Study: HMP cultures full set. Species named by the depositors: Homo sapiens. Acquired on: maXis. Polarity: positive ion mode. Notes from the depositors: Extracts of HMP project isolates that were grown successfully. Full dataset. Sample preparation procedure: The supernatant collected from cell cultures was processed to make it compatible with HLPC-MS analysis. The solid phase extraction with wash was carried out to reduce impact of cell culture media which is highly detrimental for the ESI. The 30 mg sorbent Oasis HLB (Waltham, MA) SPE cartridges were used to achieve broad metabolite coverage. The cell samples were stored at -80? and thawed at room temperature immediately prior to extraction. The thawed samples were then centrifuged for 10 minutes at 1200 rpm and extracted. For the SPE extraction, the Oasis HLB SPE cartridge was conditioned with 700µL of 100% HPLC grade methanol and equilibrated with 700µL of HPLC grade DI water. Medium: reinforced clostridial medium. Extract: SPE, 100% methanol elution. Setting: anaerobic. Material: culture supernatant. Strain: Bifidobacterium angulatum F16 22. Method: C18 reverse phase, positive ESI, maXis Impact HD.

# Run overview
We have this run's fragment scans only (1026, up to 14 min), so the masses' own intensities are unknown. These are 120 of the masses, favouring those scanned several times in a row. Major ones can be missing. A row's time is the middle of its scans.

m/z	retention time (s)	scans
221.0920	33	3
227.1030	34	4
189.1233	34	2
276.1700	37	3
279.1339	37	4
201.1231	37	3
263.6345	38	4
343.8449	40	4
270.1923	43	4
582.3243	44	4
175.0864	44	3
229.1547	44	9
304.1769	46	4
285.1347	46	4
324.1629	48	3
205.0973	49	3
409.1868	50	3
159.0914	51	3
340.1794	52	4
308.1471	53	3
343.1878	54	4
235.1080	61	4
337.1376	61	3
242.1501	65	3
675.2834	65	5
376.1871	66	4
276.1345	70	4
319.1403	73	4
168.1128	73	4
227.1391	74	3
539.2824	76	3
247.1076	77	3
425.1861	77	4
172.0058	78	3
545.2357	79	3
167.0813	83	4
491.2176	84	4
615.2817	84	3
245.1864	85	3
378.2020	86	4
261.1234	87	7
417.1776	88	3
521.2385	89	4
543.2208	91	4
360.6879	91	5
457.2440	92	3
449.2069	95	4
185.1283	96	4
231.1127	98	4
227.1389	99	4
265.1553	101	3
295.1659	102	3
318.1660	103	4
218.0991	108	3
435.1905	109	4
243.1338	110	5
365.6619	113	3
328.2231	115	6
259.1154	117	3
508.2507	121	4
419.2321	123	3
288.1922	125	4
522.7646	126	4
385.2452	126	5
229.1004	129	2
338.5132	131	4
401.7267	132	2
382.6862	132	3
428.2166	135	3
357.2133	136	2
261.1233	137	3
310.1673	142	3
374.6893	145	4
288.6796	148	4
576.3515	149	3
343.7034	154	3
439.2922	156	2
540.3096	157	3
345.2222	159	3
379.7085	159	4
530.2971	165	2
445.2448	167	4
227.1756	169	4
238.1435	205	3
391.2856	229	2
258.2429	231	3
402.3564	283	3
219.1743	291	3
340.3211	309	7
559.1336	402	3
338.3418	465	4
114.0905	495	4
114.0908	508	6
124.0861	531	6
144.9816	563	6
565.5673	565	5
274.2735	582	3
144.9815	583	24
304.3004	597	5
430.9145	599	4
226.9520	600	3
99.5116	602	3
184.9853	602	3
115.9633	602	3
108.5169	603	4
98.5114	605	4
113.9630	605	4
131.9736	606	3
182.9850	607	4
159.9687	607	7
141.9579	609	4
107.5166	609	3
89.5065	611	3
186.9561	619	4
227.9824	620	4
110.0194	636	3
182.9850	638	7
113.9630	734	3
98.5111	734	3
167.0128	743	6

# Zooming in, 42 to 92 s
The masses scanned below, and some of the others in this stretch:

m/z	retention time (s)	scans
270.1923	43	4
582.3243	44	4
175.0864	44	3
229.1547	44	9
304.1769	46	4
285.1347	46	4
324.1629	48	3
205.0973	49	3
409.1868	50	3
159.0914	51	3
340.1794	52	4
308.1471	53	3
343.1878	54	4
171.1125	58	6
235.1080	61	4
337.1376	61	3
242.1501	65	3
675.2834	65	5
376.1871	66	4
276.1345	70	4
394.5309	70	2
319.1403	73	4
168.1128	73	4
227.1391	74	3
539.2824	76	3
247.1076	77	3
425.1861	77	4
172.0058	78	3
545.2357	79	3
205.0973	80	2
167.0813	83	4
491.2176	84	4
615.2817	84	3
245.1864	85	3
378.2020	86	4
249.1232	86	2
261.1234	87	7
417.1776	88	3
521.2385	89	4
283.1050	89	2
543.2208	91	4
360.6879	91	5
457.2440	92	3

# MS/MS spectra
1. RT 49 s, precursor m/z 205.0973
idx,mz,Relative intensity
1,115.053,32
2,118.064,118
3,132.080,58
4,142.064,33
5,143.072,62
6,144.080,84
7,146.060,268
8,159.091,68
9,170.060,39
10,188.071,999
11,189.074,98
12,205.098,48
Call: C11H12N2O2, seen as [M+H]+. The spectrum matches Tryptophan, NC(Cc1c[nH]c2ccccc12)C(=O)O (MSI level 2). Ambiguous: O=C(O)CNCc1c[nH]c2ccccc12 fits too.
Peak formulas, by exact mass:
m/z 115.053 C9H7+
m/z 118.064 C8H8N+
m/z 132.080 C9H10N+
m/z 142.064 C10H8N+
m/z 144.080 C10H10N+
m/z 146.060 C9H8NO+
m/z 159.091 C10H11N2+
m/z 170.060 C11H8NO+
m/z 188.071 C11H10NO2+
m/z 205.098 precursor

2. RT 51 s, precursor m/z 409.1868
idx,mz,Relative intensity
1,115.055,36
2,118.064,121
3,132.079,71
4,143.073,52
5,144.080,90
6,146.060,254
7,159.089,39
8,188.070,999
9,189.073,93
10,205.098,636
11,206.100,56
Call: Appears at about the same time as scan 1, and together they fit one molecule, C11H12N2O2, as [M+H]+ there and [2M+H]+ here. That would make the ion C22H25N4O4+.
Peak formulas, by exact mass:
m/z 118.064 C8H8N+
m/z 144.080 C10H10N+
m/z 146.060 C9H8NO+
m/z 188.070 C11H10NO2+
m/z 205.098 C11H13N2O2+

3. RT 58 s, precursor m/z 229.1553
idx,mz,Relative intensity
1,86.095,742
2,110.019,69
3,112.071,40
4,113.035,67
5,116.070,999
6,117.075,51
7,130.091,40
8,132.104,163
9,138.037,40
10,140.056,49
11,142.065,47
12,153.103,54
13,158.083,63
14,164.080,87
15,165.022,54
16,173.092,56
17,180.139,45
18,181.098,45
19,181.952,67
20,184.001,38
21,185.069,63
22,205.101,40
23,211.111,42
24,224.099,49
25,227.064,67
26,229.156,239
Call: Ion formula C11H21N2O3+; adduct and structure open. Possibly formed in the source. (p = 0.94).
Peak formulas, by exact mass:
m/z 86.095 C5H12N+
m/z 113.035 C4H5N2O2+
m/z 116.070 C5H10NO2+
m/z 173.092 C7H13N2O3+
m/z 229.156 precursor

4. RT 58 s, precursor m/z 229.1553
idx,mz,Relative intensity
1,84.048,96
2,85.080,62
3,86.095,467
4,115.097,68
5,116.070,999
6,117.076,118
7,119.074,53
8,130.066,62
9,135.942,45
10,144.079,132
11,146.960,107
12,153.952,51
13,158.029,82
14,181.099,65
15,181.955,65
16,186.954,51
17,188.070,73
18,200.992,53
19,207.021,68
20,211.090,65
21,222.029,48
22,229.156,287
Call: Likely formula C11H20N2O3 ([M+H]+, ion C11H21N2O3+). (p = 0.93).
Structure candidates for C11H20N2O3 [M+H]+, most likely first:
H-Ile-Pro-OH, CCC(C)C(N)C(=O)N1CCCC1C(=O)O (27%)
Leucylproline, CC(C)CC(N)C(=O)N1CCCC1C(=O)O (7%)
other (66%)
Peak formulas, by exact mass:
m/z 86.095 C5H12N+
m/z 116.070 C5H10NO2+
m/z 130.066 C9H8N+
m/z 144.079 C10H10N+
m/z 229.156 precursor

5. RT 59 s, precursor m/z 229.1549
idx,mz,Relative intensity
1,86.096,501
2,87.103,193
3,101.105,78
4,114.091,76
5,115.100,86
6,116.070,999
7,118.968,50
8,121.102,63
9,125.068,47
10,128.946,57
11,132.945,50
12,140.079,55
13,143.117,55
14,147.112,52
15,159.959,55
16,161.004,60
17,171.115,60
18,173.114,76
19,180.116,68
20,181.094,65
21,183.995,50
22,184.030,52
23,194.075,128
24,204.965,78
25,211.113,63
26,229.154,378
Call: Likely formula C11H20N2O3 ([M+H]+, ion C11H21N2O3+). (p = 0.91).
Structure candidates for C11H20N2O3 [M+H]+, most likely first:
H-Ile-Pro-OH, CCC(C)C(N)C(=O)N1CCCC1C(=O)O (14%)
Leucylproline, CC(C)CC(N)C(=O)N1CCCC1C(=O)O (9%)
other (77%)
Peak formulas, by exact mass:
m/z 86.096 C5H12N+
m/z 114.091 C6H12NO+
m/z 116.070 C5H10NO2+
m/z 143.117 C7H15N2O+
m/z 147.112 C6H15N2O2+
m/z 229.154 precursor

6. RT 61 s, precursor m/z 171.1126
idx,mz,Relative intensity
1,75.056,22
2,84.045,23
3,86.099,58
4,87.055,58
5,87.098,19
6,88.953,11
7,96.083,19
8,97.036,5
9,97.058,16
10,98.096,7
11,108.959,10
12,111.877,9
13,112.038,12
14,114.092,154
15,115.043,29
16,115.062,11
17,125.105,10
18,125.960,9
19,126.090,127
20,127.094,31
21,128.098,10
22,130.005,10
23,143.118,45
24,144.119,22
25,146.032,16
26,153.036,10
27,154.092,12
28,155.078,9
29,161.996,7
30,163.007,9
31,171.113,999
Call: Likely formula C8H14N2O2 ([M+H]+, ion C8H15N2O2+). (p = 0.92).
Peak formulas, by exact mass:
m/z 75.056 C2H7N2O+
m/z 84.045 C4H6NO+
m/z 87.055 C3H7N2O+
m/z 98.096 C6H12N+
m/z 114.092 C6H12NO+
m/z 126.090 C7H12NO+
m/z 143.118 C7H15N2O+
m/z 171.113 precursor

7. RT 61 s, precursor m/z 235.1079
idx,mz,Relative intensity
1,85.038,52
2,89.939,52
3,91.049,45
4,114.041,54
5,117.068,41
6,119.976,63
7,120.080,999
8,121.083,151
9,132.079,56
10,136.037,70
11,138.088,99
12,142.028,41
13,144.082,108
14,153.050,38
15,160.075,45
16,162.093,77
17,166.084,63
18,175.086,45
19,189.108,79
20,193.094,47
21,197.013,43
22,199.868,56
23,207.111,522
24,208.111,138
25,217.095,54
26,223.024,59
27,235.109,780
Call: Likely formula C12H14N2O3 ([M+H]+, ion C12H15N2O3+). (p = 0.91).
Peak formulas, by exact mass:
m/z 91.049 C2H7N2O2+
m/z 120.080 C8H10N+
m/z 160.075 C10H10NO+
m/z 175.086 C10H11N2O+
m/z 207.111 C11H15N2O2+
m/z 217.095 C12H13N2O2+
m/z 235.109 precursor

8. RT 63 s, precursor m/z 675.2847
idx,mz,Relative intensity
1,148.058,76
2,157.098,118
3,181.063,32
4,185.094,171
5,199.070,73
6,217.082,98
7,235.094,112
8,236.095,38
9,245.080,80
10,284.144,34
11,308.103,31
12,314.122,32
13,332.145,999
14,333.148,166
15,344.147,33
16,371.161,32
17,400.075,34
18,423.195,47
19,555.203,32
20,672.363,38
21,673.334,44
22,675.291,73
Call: Likely formula C27H42N6O14 ([M+H]+, ion C27H43N6O14+). (p = 0.94).
Peak formulas, by exact mass:
m/z 199.070 C8H11N2O4+
m/z 332.145 C13H22N3O7+

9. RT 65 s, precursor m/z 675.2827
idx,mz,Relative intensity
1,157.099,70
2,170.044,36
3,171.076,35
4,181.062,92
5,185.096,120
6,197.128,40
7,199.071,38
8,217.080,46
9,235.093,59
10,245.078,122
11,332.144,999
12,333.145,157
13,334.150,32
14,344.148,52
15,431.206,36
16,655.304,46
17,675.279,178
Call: Likely formula C27H42N6O14 ([M+H]+, ion C27H43N6O14+). (p = 0.94). Likely class: Polypeptides.
Peak formulas, by exact mass:
m/z 157.099 C12H13+
m/z 185.096 C13H13O+
m/z 197.128 C10H17N2O2+
m/z 675.279 precursor

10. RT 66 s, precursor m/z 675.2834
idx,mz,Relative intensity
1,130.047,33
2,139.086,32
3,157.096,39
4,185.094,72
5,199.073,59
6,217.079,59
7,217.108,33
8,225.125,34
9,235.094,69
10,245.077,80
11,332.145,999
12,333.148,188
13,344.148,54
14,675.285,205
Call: Ion formula C27H43N6O14+; adduct and structure open. (p = 0.99).
Peak formulas, by exact mass:
m/z 199.073 C9H7N6+
m/z 332.145 C13H22N3O7+
m/z 675.285 precursor

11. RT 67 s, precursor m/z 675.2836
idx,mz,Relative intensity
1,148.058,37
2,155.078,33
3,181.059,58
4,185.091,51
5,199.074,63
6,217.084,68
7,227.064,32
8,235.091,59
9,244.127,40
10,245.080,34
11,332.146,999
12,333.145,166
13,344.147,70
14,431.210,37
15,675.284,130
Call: Likely formula C27H42N6O14 ([M+H]+, ion C27H43N6O14+). (p = 0.94).
Peak formulas, by exact mass:
m/z 181.059 C8H9N2O3+
m/z 185.091 C8H13N2O3+
m/z 235.091 C8H15N2O6+
m/z 675.284 precursor

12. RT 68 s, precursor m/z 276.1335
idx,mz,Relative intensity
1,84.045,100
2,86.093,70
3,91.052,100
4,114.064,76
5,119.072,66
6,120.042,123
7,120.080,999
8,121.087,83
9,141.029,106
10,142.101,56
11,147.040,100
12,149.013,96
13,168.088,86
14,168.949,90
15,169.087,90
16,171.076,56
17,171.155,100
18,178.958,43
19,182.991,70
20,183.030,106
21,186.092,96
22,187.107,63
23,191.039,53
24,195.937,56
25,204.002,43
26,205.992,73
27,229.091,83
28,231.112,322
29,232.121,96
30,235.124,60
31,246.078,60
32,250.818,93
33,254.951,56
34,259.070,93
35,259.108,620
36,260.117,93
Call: Best ion formula, uncertain: C14H18N3O3+. (p = 0.66).
Peak formulas, by exact mass:
m/z 84.045 C4H6NO+
m/z 120.080 C8H10N+
m/z 121.087 C5H13O3+
m/z 141.029 C5H5N2O3+
m/z 171.076 C7H11N2O3+
m/z 186.092 C12H12NO+
m/z 187.107 C8H15N2O3+
m/z 231.112 C13H15N2O2+
m/z 259.108 C14H15N2O3+

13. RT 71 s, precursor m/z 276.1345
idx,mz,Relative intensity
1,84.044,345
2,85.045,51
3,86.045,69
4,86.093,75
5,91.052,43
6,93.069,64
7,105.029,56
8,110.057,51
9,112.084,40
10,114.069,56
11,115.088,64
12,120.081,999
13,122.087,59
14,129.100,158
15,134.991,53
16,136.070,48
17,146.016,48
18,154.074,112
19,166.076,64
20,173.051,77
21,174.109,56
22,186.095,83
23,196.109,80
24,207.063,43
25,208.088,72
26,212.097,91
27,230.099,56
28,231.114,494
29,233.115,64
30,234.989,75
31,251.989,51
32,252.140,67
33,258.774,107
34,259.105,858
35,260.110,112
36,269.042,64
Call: Ion formula C14H18N3O3+; adduct and structure open. (p = 1.00). Likely class: Carboxylic acids and derivatives.
Peak formulas, by exact mass:
m/z 84.044 C4H6NO+
m/z 93.069 C7H9+
m/z 105.029 C2H5N2O3+
m/z 120.081 C8H10N+
m/z 154.074 C7H10N2O2+•
m/z 208.088 C13H10N3+
m/z 231.114 C13H15N2O2+
m/z 259.105 C14H15N2O3+

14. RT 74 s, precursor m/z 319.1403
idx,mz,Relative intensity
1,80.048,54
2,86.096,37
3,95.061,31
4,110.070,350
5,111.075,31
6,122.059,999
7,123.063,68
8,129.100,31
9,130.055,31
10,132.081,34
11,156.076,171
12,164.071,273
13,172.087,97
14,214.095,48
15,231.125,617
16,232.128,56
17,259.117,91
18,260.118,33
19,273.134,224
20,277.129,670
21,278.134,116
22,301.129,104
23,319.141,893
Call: Likely formula C15H18N4O4 ([M+H]+, ion C15H19N4O4+). (p = 0.90). Likely class: Carboxylic acids and derivatives.
Structure candidates for C15H18N4O4 [M+H]+, most likely first:
CC(=O)c1cccn1CCC(=O)NC(Cc1cnc[nH]1)C(=O)O (in silico) (17%)
other (83%)
Peak formulas, by exact mass:
m/z 110.070 C5H8N3+
m/z 122.059 C7H8NO+
m/z 156.076 C6H10N3O2+
m/z 164.071 C9H10NO2+
m/z 172.087 C10H10N3+
m/z 214.095 C12H12N3O+
m/z 259.117 C13H15N4O2+
m/z 273.134 C14H17N4O2+
m/z 277.129 C13H17N4O3+
m/z 301.129 C15H17N4O3+
m/z 319.141 precursor

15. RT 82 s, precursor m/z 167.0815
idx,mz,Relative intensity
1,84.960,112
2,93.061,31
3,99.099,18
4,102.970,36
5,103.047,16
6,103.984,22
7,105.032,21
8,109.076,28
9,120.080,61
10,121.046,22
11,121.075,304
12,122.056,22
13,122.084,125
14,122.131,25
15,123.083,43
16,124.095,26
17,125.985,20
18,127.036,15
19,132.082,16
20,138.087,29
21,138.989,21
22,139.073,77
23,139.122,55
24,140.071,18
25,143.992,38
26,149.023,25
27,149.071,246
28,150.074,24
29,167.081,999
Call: Ion formula C8H11N2O2+; adduct and structure open. Possibly formed in the source. (p = 0.93).
Peak formulas, by exact mass:
m/z 105.032 C7H5O+
m/z 109.076 C6H9N2+
m/z 121.075 C7H9N2+
m/z 122.084 C7H10N2+•
m/z 149.071 C8H9N2O+
m/z 167.081 precursor

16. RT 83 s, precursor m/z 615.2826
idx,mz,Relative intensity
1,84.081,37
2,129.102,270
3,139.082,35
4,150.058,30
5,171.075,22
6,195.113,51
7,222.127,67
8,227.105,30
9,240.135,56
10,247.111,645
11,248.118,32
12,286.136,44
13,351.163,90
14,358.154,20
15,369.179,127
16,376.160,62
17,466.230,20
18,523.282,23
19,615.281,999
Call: Likely formula C26H42N6O9S ([M+H]+, ion C26H43N6O9S+). (p = 0.91). Likely class: Polypeptides.
Structure candidates for C26H42N6O9S [M+H]+, most likely first:
CSCCC(NC(=O)C1CCCN1C(=O)C(CCC(=O)O)NC(=O)C(CCCCN)NC(=O)C1CCC(=O)N1)C(=O)O (in silico) (23%)
other (77%)
Peak formulas, by exact mass:
m/z 84.081 C5H10N+
m/z 129.102 C6H13N2O+
m/z 150.058 C5H12NO2S+
m/z 195.113 C10H15N2O2+
m/z 615.281 precursor

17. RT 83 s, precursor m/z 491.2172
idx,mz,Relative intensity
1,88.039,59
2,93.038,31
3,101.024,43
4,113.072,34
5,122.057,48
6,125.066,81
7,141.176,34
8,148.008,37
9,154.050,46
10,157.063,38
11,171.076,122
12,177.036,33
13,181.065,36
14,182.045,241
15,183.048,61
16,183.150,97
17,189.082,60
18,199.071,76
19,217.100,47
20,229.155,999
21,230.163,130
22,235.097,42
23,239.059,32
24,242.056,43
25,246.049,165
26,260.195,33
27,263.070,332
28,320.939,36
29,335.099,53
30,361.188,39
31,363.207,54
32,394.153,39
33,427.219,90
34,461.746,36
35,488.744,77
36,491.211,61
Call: Likely formula C20H34N4O8S ([M+H]+, ion C20H35N4O8S+). (p = 0.91). Likely class: Polypeptides.
Peak formulas, by exact mass:
m/z 88.039 C3H6NO2+
m/z 101.024 C4H5O3+
m/z 154.050 C7H8NO3+
m/z 171.076 C7H11N2O3+
m/z 182.045 C8H8NO4+
m/z 183.150 C10H19N2O+
m/z 199.071 C8H11N2O4+
m/z 229.155 C11H21N2O3+
m/z 230.163 C14H20N3+
m/z 242.056 C12H8N3O3+
m/z 335.099 C11H19N4O6S+
m/z 363.207 C15H31N4O4S+
m/z 491.211 precursor

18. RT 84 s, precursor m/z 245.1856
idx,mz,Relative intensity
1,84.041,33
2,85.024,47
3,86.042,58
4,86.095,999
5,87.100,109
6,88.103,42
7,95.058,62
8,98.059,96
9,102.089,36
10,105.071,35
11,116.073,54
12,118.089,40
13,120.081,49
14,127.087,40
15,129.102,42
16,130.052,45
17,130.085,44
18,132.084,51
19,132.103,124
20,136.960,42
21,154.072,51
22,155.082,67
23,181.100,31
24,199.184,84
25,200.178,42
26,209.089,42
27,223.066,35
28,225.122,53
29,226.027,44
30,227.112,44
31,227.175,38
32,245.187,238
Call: Likely formula C12H24N2O3 ([M+H]+, ion C12H25N2O3+). (p = 0.97). Likely class: Carboxylic acids and derivatives.
Structure candidates for C12H24N2O3 [M+H]+, most likely first:
Leucylleucine, CC(C)CC(N)C(=O)NC(CC(C)C)C(=O)O (25%)
H-Leu-Ile-OH, CCC(C)C(NC(=O)C(N)CC(C)C)C(=O)O (6%)
H-Ile-Leu-OH, CCC(C)C(N)C(=O)NC(CC(C)C)C(=O)O (3%)
other (66%)
Peak formulas, by exact mass:
m/z 86.095 C5H12N+
m/z 98.059 C5H8NO+
m/z 120.081 C8H10N+
m/z 127.087 C6H11N2O+
m/z 129.102 C6H13N2O+
m/z 130.085 C6H12NO2+
m/z 245.187 precursor

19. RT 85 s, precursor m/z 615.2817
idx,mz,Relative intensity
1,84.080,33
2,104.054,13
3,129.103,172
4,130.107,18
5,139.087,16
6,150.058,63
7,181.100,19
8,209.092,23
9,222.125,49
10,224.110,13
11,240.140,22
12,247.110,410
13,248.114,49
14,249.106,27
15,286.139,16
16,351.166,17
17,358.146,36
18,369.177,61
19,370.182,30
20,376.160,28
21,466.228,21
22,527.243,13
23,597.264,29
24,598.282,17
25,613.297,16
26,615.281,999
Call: Likely formula C26H42N6O9S ([M+H]+, ion C26H43N6O9S+). (p = 0.91).
Structure candidates for C26H42N6O9S [M+H]+, most likely first:
CSCCC(NC(=O)C1CCCN1C(=O)C(CCC(=O)O)NC(=O)C(CCCCN)NC(=O)C1CCC(=O)N1)C(=O)O (in silico) (23%)
other (77%)
Peak formulas, by exact mass:
m/z 84.080 C5H10N+
m/z 129.103 C6H13N2O+
m/z 150.058 C5H12NO2S+
m/z 209.092 C10H13N2O3+
m/z 240.140 C13H22NOS+
m/z 597.264 C26H41N6O8S+
m/z 615.281 precursor

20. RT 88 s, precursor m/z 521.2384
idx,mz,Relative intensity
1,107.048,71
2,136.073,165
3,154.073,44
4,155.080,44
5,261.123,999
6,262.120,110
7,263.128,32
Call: Ion formula C28H33N4O6+; adduct and structure open. (p = 1.00).
Peak formulas, by exact mass:
m/z 155.080 C7H11N2O2+
m/z 261.123 C14H17N2O3+

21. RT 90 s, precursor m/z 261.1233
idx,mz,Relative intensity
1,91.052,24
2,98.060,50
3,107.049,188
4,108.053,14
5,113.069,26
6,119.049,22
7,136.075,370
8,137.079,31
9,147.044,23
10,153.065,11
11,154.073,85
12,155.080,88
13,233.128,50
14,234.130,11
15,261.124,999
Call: Formula C14H16N2O3, ion [M+H]+. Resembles cyclo(tyrosyl-prolyl) (O=C1C(Cc2ccc(O)cc2)N=C(O)C2CCCN12) but not peak for peak; possibly an isomer.
Peak formulas, by exact mass:
m/z 98.060 C5H8NO+
m/z 107.049 C7H7O+
m/z 119.049 C8H7O+
m/z 136.075 C8H10NO+
m/z 147.044 C9H7O2+
m/z 153.065 C7H9N2O2+
m/z 154.073 C7H10N2O2+•
m/z 155.080 C7H11N2O2+
m/z 233.128 C13H17N2O2+
m/z 261.124 precursor

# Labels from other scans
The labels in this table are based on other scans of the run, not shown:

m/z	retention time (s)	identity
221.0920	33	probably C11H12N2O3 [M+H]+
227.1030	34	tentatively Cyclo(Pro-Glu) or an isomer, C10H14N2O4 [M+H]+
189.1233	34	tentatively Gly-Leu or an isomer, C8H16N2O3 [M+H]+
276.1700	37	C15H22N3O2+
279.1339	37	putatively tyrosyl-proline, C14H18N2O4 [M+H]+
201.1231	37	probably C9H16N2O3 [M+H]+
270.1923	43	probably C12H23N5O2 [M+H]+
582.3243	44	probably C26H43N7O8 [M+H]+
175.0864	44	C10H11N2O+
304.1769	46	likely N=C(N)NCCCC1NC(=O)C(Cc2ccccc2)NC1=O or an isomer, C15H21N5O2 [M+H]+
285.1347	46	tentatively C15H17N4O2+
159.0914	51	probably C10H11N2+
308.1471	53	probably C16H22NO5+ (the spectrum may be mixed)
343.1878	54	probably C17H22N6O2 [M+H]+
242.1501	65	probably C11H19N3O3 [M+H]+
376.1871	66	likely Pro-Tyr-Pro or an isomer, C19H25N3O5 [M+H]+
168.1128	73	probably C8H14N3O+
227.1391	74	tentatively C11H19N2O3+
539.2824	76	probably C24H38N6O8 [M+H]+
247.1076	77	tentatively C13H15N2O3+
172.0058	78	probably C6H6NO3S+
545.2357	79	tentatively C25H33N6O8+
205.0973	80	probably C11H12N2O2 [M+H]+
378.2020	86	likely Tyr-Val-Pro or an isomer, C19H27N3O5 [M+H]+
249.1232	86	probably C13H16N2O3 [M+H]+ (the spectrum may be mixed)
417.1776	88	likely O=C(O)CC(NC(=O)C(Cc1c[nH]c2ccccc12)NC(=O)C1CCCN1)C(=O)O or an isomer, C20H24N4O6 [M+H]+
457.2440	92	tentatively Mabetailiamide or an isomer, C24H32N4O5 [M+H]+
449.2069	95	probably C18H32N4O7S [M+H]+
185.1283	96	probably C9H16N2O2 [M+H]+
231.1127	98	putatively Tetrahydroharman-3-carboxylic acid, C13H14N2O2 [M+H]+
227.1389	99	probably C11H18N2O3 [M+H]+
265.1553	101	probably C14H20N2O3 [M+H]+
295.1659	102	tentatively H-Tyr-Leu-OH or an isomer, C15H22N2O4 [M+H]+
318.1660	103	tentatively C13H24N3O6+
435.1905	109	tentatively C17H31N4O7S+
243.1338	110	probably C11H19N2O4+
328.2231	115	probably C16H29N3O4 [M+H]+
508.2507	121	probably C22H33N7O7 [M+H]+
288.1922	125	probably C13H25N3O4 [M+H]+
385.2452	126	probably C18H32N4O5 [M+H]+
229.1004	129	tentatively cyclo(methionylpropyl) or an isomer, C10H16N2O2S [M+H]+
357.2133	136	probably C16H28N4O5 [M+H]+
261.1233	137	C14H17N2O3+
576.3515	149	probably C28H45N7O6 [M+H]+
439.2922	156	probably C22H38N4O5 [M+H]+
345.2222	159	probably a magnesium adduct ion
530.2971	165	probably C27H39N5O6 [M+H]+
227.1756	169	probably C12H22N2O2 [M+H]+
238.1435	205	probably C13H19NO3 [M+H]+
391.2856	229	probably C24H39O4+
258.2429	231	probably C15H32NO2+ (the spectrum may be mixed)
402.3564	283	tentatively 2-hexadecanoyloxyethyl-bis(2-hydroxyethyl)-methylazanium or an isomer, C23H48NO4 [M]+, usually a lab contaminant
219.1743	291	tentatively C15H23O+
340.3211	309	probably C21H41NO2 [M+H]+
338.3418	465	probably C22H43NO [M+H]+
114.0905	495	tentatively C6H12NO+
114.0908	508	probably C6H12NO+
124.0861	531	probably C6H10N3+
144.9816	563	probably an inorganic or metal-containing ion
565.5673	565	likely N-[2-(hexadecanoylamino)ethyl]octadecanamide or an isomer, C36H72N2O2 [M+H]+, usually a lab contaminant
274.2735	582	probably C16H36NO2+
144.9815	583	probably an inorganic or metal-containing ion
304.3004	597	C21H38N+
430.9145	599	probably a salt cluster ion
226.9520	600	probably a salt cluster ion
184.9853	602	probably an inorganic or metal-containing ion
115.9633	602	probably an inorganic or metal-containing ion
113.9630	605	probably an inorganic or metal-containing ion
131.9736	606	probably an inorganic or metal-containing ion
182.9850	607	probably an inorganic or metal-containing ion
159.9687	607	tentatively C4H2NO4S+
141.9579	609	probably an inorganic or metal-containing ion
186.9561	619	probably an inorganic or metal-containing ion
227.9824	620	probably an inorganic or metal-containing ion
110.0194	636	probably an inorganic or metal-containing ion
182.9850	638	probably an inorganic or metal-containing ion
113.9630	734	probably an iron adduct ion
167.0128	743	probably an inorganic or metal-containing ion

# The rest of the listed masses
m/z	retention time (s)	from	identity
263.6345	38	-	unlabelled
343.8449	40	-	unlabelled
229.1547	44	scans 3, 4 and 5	probably C11H20N2O3 [M+H]+
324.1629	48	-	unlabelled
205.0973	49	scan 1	putatively Tryptophan or an isomer, C11H12N2O2 [M+H]+
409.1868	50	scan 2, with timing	probably [2M+H]+ of the molecule that gives 205.0973 (putatively Tryptophan or an isomer)
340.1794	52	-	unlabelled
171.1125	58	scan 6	probably C8H14N2O2 [M+H]+
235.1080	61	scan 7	probably C12H14N2O3 [M+H]+
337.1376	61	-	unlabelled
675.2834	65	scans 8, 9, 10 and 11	probably C27H42N6O14 [M+H]+
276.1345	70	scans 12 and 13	tentatively C14H18N3O3+
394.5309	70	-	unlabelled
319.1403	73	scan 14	probably C15H18N4O4 [M+H]+
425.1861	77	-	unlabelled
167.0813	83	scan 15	C8H11N2O2+
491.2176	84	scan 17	probably C20H34N4O8S [M+H]+
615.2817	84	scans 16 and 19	probably C26H42N6O9S [M+H]+
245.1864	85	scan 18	probably C12H24N2O3 [M+H]+
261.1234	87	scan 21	tentatively cyclo(tyrosyl-prolyl) or an isomer, C14H16N2O3 [M+H]+
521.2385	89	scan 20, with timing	probably [2M+H]+ of the molecule that gives 261.1234 (tentatively cyclo(tyrosyl-prolyl) or an isomer)
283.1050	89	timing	probably [M+Na]+ of the molecule that gives 261.1234 (tentatively cyclo(tyrosyl-prolyl) or an isomer)
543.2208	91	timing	probably [2M+Na]+ of the molecule that gives 261.1234 (tentatively cyclo(tyrosyl-prolyl) or an isomer)
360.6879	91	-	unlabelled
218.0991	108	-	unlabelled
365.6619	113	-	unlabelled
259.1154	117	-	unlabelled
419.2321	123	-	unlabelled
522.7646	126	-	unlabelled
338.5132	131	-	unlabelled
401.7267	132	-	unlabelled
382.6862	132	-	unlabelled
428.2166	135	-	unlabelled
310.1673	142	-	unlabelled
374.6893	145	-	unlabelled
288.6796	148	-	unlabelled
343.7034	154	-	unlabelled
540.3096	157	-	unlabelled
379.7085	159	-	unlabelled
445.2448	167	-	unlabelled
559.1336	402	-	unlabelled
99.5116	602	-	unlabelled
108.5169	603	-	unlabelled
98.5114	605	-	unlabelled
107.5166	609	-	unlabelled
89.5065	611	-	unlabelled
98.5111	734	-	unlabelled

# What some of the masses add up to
- At 49 s, 2 masses probably come from one molecule, putatively Tryptophan or an isomer (C11H12N2O2): 205.0973 [M+H]+ and 409.1868 [2M+H]+.
- At 87 s, 4 masses probably come from one molecule, tentatively cyclo(tyrosyl-prolyl) or an isomer (C14H16N2O3): 261.1234 [M+H]+, 283.1050 [M+Na]+, 521.2385 [2M+H]+ and 543.2208 [2M+Na]+.